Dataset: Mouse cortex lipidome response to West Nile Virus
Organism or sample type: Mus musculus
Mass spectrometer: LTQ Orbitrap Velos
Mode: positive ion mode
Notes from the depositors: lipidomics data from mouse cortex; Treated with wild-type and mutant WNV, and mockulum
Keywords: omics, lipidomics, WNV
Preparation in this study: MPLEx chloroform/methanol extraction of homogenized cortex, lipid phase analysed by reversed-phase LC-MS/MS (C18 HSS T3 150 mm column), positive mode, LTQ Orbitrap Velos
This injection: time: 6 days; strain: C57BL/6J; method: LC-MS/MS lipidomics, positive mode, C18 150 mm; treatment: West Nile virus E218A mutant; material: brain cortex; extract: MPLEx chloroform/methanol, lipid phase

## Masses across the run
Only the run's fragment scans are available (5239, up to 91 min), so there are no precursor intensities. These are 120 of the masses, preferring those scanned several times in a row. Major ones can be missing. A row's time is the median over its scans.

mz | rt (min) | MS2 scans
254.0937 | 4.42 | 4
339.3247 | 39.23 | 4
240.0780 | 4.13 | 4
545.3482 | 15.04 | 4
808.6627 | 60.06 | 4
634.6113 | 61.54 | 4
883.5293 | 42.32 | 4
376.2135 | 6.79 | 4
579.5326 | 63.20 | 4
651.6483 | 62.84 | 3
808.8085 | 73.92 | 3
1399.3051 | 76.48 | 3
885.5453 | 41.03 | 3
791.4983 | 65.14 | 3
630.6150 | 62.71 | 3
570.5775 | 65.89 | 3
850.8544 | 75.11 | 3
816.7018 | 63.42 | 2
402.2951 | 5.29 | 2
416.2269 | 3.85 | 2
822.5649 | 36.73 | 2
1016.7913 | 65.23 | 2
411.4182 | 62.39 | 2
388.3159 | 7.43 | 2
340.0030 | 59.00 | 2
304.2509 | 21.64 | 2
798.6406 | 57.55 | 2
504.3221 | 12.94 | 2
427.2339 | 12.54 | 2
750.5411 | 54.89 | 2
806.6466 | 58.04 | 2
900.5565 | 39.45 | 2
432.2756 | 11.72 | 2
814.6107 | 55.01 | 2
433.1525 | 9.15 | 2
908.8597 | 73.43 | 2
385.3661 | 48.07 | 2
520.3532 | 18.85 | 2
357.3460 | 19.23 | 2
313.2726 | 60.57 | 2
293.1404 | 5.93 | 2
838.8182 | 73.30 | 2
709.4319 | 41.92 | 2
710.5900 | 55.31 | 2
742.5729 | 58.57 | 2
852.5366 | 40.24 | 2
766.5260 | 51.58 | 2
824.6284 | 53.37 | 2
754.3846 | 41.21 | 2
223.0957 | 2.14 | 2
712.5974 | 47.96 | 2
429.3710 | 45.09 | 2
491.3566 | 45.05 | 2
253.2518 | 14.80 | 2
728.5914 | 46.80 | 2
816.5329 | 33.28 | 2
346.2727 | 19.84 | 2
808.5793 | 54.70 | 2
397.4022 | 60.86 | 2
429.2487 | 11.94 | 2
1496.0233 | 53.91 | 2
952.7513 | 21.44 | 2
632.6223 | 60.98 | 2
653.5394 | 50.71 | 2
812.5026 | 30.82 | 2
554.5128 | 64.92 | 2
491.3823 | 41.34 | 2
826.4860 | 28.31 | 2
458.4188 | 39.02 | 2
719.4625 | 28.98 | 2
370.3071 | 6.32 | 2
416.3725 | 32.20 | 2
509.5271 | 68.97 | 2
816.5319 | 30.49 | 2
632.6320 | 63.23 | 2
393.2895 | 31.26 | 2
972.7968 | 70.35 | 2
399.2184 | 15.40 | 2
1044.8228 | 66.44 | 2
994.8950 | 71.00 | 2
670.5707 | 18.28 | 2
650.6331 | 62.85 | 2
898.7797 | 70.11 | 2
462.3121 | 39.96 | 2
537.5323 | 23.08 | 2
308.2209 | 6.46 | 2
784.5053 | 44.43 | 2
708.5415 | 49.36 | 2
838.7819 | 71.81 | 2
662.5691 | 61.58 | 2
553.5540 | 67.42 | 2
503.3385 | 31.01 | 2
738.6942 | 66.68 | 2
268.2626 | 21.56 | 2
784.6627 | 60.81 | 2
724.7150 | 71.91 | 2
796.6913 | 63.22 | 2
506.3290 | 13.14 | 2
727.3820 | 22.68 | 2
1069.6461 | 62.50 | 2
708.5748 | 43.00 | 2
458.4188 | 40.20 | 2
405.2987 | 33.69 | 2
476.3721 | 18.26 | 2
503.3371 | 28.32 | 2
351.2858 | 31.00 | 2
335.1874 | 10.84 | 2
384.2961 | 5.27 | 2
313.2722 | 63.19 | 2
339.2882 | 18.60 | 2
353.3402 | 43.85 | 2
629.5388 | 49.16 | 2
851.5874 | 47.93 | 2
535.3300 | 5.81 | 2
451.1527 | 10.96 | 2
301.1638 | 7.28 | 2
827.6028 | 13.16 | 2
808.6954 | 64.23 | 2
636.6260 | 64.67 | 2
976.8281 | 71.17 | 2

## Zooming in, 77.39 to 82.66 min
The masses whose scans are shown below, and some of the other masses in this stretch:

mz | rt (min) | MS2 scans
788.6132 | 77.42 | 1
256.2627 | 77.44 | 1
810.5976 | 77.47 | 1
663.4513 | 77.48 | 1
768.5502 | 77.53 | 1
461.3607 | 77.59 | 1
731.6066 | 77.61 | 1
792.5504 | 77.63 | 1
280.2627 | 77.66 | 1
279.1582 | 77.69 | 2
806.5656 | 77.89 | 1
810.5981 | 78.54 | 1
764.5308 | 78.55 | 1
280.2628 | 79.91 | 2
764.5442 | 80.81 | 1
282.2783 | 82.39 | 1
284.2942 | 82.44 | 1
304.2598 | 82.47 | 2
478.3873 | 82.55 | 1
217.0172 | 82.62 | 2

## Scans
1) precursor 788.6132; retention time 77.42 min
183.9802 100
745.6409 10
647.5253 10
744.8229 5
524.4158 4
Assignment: Tentatively the lipid PC 36:1 (C44H86NO8P, [M+H]+). A better scan would help confirm this.

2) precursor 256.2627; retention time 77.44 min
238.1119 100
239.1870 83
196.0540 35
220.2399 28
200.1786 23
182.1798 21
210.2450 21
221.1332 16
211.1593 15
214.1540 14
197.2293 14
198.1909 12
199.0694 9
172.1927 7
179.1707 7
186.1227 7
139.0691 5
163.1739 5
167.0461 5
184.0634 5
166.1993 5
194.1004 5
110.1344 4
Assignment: Ion formula probably C16H34NO+. Some main peaks are unassigned, so the spectrum may be mixed.

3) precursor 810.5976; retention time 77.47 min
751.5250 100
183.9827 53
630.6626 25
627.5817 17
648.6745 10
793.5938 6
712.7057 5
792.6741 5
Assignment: Ion formula probably C46H85NO8P+. A better scan would help confirm this.
Annotated peaks:
  751.5250 C43H76O8P+
  627.5817 C39H80O3P+

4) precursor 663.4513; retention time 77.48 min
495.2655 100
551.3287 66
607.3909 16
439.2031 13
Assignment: Likely Tris(2,4-di-tert-butylphenyl)phosphate, CC(C)(C)c1ccc(OP(=O)(Oc2ccc(C(C)(C)C)cc2C(C)(C)C)Oc2ccc(C(C)(C)C)cc2C(C)(C)C)c(C(C)(C)C)c1 (C42H63O4P, [M+H]+). Likely class: Organic phosphoric acids and derivatives.
Annotated peaks:
  607.3909 C38H56O4P+
  551.3287 C34H48O4P+
  495.2655 C30H40O4P+
  439.2031 C26H32O4P+
Chance of each structure for C42H63O4P [M+H]+:
  Tris(2,4-di-tert-butylphenyl)phosphate, CC(C)(C)c1ccc(OP(=O)(Oc2ccc(C(C)(C)C)cc2C(C)(C)C)Oc2ccc(C(C)(C)C)cc2C(C)(C)C)c(C(C)(C)C)c1 (80%)
  tris(3,5-ditert-butylphenyl) phosphate, CC(C)(C)c1cc(OP(=O)(Oc2cc(C(C)(C)C)cc(C(C)(C)C)c2)Oc2cc(C(C)(C)C)cc(C(C)(C)C)c2)cc(C(C)(C)C)c1 (4%)
  not listed (16%)

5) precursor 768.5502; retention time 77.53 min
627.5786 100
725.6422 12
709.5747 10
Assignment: Ion formula probably C43H79NO8P+.

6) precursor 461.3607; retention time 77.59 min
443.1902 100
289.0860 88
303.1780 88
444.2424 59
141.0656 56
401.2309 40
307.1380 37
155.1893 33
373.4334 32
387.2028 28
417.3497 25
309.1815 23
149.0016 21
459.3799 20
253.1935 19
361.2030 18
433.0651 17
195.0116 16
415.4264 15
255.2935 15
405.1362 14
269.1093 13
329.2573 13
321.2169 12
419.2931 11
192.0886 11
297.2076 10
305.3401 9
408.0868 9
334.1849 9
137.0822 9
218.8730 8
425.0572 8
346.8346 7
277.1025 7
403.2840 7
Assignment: Ion formula probably C29H49O4+. A better scan would help confirm this. Some main peaks are unassigned, so the spectrum may be mixed.

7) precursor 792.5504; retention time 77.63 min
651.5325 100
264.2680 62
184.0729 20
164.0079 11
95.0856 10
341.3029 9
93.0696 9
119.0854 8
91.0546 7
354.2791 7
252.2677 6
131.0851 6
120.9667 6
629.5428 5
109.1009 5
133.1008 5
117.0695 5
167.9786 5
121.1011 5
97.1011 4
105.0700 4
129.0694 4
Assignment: The ion is C45H79NO8P+.

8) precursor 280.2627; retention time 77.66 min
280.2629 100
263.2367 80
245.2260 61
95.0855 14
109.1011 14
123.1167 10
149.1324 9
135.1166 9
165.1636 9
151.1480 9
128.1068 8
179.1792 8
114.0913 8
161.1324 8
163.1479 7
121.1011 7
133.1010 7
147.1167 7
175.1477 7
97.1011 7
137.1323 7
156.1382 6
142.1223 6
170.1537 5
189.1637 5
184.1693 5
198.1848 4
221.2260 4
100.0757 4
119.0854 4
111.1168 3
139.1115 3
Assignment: Ion C18H34NO+, likely [M+H]+ of C18H33NO; structure open.
Annotated peaks:
  280.2629 C18H34NO+ (precursor)
  263.2367 C18H31O+
  245.2260 C18H29+
  221.2260 C16H29+
  198.1848 C12H24NO+
  184.1693 C11H22NO+
  179.1792 C13H23+
  170.1537 C10H20NO+
  165.1636 C12H21+
  163.1479 C12H19+
  156.1382 C9H18NO+
  151.1480 C11H19+
  149.1324 C11H17+
  147.1167 C11H15+
  142.1223 C8H16NO+
  139.1115 C9H15O+
  137.1323 C10H17+
  135.1166 C10H15+
  133.1010 C10H13+
  128.1068 C7H14NO+
  123.1167 C9H15+
  121.1011 C9H13+
  119.0854 C9H11+
  114.0913 C6H12NO+
  111.1168 C8H15+
  109.1011 C8H13+
  100.0757 C5H10NO+
  97.1011 C7H13+
  95.0855 C7H11+

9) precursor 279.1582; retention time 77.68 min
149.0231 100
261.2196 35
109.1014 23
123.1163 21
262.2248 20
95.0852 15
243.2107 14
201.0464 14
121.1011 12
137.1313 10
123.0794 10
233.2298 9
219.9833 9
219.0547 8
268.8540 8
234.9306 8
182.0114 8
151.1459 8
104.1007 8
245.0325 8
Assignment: Ion C16H23O4+, likely [M+H]+ of C16H22O4; structure open. Likely class: Benzene and substituted derivatives. A better scan would help confirm this.
Annotated peaks:
  149.0231 C8H5O3+
  123.1163 C9H15+
  123.0794 C8H11O+
  121.1011 C9H13+
  109.1014 C8H13+
  95.0852 C7H11+

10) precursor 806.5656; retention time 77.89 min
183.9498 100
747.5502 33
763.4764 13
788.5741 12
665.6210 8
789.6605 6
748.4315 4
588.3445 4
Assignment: Ion formula probably C46H81NO8P+. A better scan would help confirm this. Some main peaks are unassigned, so the spectrum may be mixed.

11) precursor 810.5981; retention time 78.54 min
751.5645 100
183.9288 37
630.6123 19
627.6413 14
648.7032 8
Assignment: The ion is C46H85NO8P+. Likely class: Glycerophospholipids.
Annotated peaks:
  751.5645 C44H80O7P+
  627.6413 C44H83O+

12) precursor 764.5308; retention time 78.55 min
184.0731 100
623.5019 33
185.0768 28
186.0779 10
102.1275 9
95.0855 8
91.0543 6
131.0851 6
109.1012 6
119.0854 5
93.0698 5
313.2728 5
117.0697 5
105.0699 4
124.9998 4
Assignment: Fragments with one fitting formula: 131.0851 C10H11+, 119.0854 C9H11+, 109.1012 C8H13+, 102.1275 C6H16N+, 95.0855 C7H11+, 93.0698 C7H9+, 91.0543 C7H7+.

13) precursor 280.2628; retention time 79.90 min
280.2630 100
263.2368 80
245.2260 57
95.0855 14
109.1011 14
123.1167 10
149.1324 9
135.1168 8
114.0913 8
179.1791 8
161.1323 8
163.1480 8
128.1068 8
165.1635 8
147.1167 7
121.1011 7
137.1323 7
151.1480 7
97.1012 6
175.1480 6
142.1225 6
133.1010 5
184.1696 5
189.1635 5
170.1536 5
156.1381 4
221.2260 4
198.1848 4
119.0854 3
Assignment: Ion C18H34NO+, likely [M+H]+ of C18H33NO; structure open.
Annotated peaks:
  280.2630 C18H34NO+ (precursor)
  263.2368 C18H31O+
  245.2260 C18H29+
  221.2260 C16H29+
  198.1848 C12H24NO+
  184.1696 C11H22NO+
  179.1791 C13H23+
  170.1536 C10H20NO+
  165.1635 C12H21+
  163.1480 C12H19+
  156.1381 C9H18NO+
  151.1480 C11H19+
  149.1324 C11H17+
  147.1167 C11H15+
  142.1225 C8H16NO+
  137.1323 C10H17+
  135.1168 C10H15+
  133.1010 C10H13+
  128.1068 C7H14NO+
  123.1167 C9H15+
  121.1011 C9H13+
  119.0854 C9H11+
  114.0913 C6H12NO+
  109.1011 C8H13+
  97.1012 C7H13+
  95.0855 C7H11+

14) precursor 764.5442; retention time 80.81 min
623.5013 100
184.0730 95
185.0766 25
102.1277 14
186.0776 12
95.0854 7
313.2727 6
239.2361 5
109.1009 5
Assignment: Fragments with one fitting formula: 102.1277 C6H16N+, 95.0854 C7H11+.

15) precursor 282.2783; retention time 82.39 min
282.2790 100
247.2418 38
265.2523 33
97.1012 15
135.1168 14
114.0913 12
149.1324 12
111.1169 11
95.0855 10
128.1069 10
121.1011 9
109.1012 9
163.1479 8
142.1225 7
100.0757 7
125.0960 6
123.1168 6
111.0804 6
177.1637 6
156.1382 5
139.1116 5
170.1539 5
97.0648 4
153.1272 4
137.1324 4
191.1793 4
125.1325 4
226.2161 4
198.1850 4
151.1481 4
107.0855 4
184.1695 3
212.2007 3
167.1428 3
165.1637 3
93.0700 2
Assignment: Tentatively the lipid FA 18:1 amide (C18H35NO, [M+H]+).
Annotated peaks:
  282.2790 C18H36NO+ (precursor)
  265.2523 C18H33O+
  247.2418 C18H31+
  226.2161 C14H28NO+
  212.2007 C13H26NO+
  198.1850 C12H24NO+
  184.1695 C11H22NO+
  170.1539 C10H20NO+
  167.1428 C11H19O+
  165.1637 C12H21+
  156.1382 C9H18NO+
  153.1272 C10H17O+
  151.1481 C11H19+
  149.1324 C11H17+
  142.1225 C8H16NO+
  139.1116 C9H15O+
  137.1324 C10H17+
  135.1168 C10H15+
  128.1069 C7H14NO+
  125.1325 C9H17+
  125.0960 C8H13O+
  123.1168 C9H15+
  121.1011 C9H13+
  114.0913 C6H12NO+
  111.1169 C8H15+
  111.0804 C7H11O+
  109.1012 C8H13+
  107.0855 C8H11+
  100.0757 C5H10NO+
  97.1012 C7H13+
  97.0648 C6H9O+
  95.0855 C7H11+
  93.0700 C7H9+

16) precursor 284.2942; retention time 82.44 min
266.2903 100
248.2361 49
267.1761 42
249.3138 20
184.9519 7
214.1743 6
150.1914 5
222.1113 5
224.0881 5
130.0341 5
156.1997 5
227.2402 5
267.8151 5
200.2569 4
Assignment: Ion formula probably C18H38NO+. Some main peaks are unassigned, so the spectrum may be mixed.

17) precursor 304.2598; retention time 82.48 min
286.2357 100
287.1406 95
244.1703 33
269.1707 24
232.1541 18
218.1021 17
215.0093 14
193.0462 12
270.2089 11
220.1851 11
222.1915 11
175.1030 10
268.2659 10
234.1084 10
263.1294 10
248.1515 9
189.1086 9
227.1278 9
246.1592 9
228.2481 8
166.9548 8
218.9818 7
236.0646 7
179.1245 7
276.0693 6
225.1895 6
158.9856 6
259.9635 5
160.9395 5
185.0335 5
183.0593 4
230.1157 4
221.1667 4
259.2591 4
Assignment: The ion is C18H35NNaO+. This ion alone may not settle the call. Some main peaks are unassigned, so the spectrum may be mixed.

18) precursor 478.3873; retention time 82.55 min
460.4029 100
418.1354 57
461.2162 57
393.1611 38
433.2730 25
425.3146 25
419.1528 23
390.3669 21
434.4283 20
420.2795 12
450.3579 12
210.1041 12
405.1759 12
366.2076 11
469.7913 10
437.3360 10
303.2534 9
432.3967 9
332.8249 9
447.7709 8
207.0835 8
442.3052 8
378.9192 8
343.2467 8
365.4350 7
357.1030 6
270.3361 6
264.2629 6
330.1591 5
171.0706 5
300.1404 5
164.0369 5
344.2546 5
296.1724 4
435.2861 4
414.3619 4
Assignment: Ion formula probably C29H52NO4+. Some main peaks are unassigned, so the spectrum may be mixed.

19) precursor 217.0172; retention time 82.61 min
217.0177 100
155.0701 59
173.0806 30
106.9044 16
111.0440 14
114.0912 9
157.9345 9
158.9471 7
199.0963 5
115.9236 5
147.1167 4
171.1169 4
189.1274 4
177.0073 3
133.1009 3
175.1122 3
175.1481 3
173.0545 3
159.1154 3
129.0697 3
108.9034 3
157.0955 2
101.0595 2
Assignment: Fragments with one fitting formula: 111.0440 C6H7O2+.

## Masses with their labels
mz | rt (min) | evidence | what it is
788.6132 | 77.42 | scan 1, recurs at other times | tentatively PC 36:1, C44H86NO8P [M+H]+ (perhaps background, or a peak's tail)
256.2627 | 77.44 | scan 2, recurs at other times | tentatively C16H34NO+ (the spectrum may be mixed) (perhaps background, or a peak's tail)
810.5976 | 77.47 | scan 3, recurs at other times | tentatively C46H85NO8P+ (perhaps background, or a peak's tail)
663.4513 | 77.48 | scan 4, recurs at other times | likely Tris(2,4-di-tert-butylphenyl)phosphate, C42H63O4P [M+H]+, usually a lab contaminant (perhaps background, or a peak's tail)
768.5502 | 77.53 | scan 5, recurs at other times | tentatively C43H79NO8P+ (perhaps background, or a peak's tail)
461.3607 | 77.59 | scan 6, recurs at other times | tentatively C29H49O4+ (the spectrum may be mixed) (perhaps background, or a peak's tail)
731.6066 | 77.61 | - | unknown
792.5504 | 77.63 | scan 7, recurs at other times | probably C45H79NO8P+ (perhaps background, or a peak's tail)
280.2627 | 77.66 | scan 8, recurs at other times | probably C18H33NO [M+H]+ (perhaps background, or a peak's tail)
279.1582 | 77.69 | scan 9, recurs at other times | probably C16H22O4 [M+H]+ (perhaps background, or a peak's tail)
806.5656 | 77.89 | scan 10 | tentatively C46H81NO8P+ (the spectrum may be mixed)
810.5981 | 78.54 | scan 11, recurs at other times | C46H85NO8P+ (perhaps background, or a peak's tail)
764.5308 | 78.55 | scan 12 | unknown
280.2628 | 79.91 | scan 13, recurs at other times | probably C18H33NO [M+H]+ (perhaps background, or a peak's tail)
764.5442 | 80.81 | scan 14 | unknown
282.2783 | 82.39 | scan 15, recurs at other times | tentatively FA 18:1 amide, C18H35NO [M+H]+, usually a lab contaminant (perhaps background, or a peak's tail)
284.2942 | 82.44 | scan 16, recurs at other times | tentatively C18H38NO+ (the spectrum may be mixed) (perhaps background, or a peak's tail)
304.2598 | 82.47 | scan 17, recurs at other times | probably C18H35NNaO+ (the spectrum may be mixed) (perhaps background, or a peak's tail)
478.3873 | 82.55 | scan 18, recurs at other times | tentatively C29H52NO4+ (the spectrum may be mixed) (perhaps background, or a peak's tail)
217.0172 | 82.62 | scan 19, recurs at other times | unknown (perhaps background, or a peak's tail)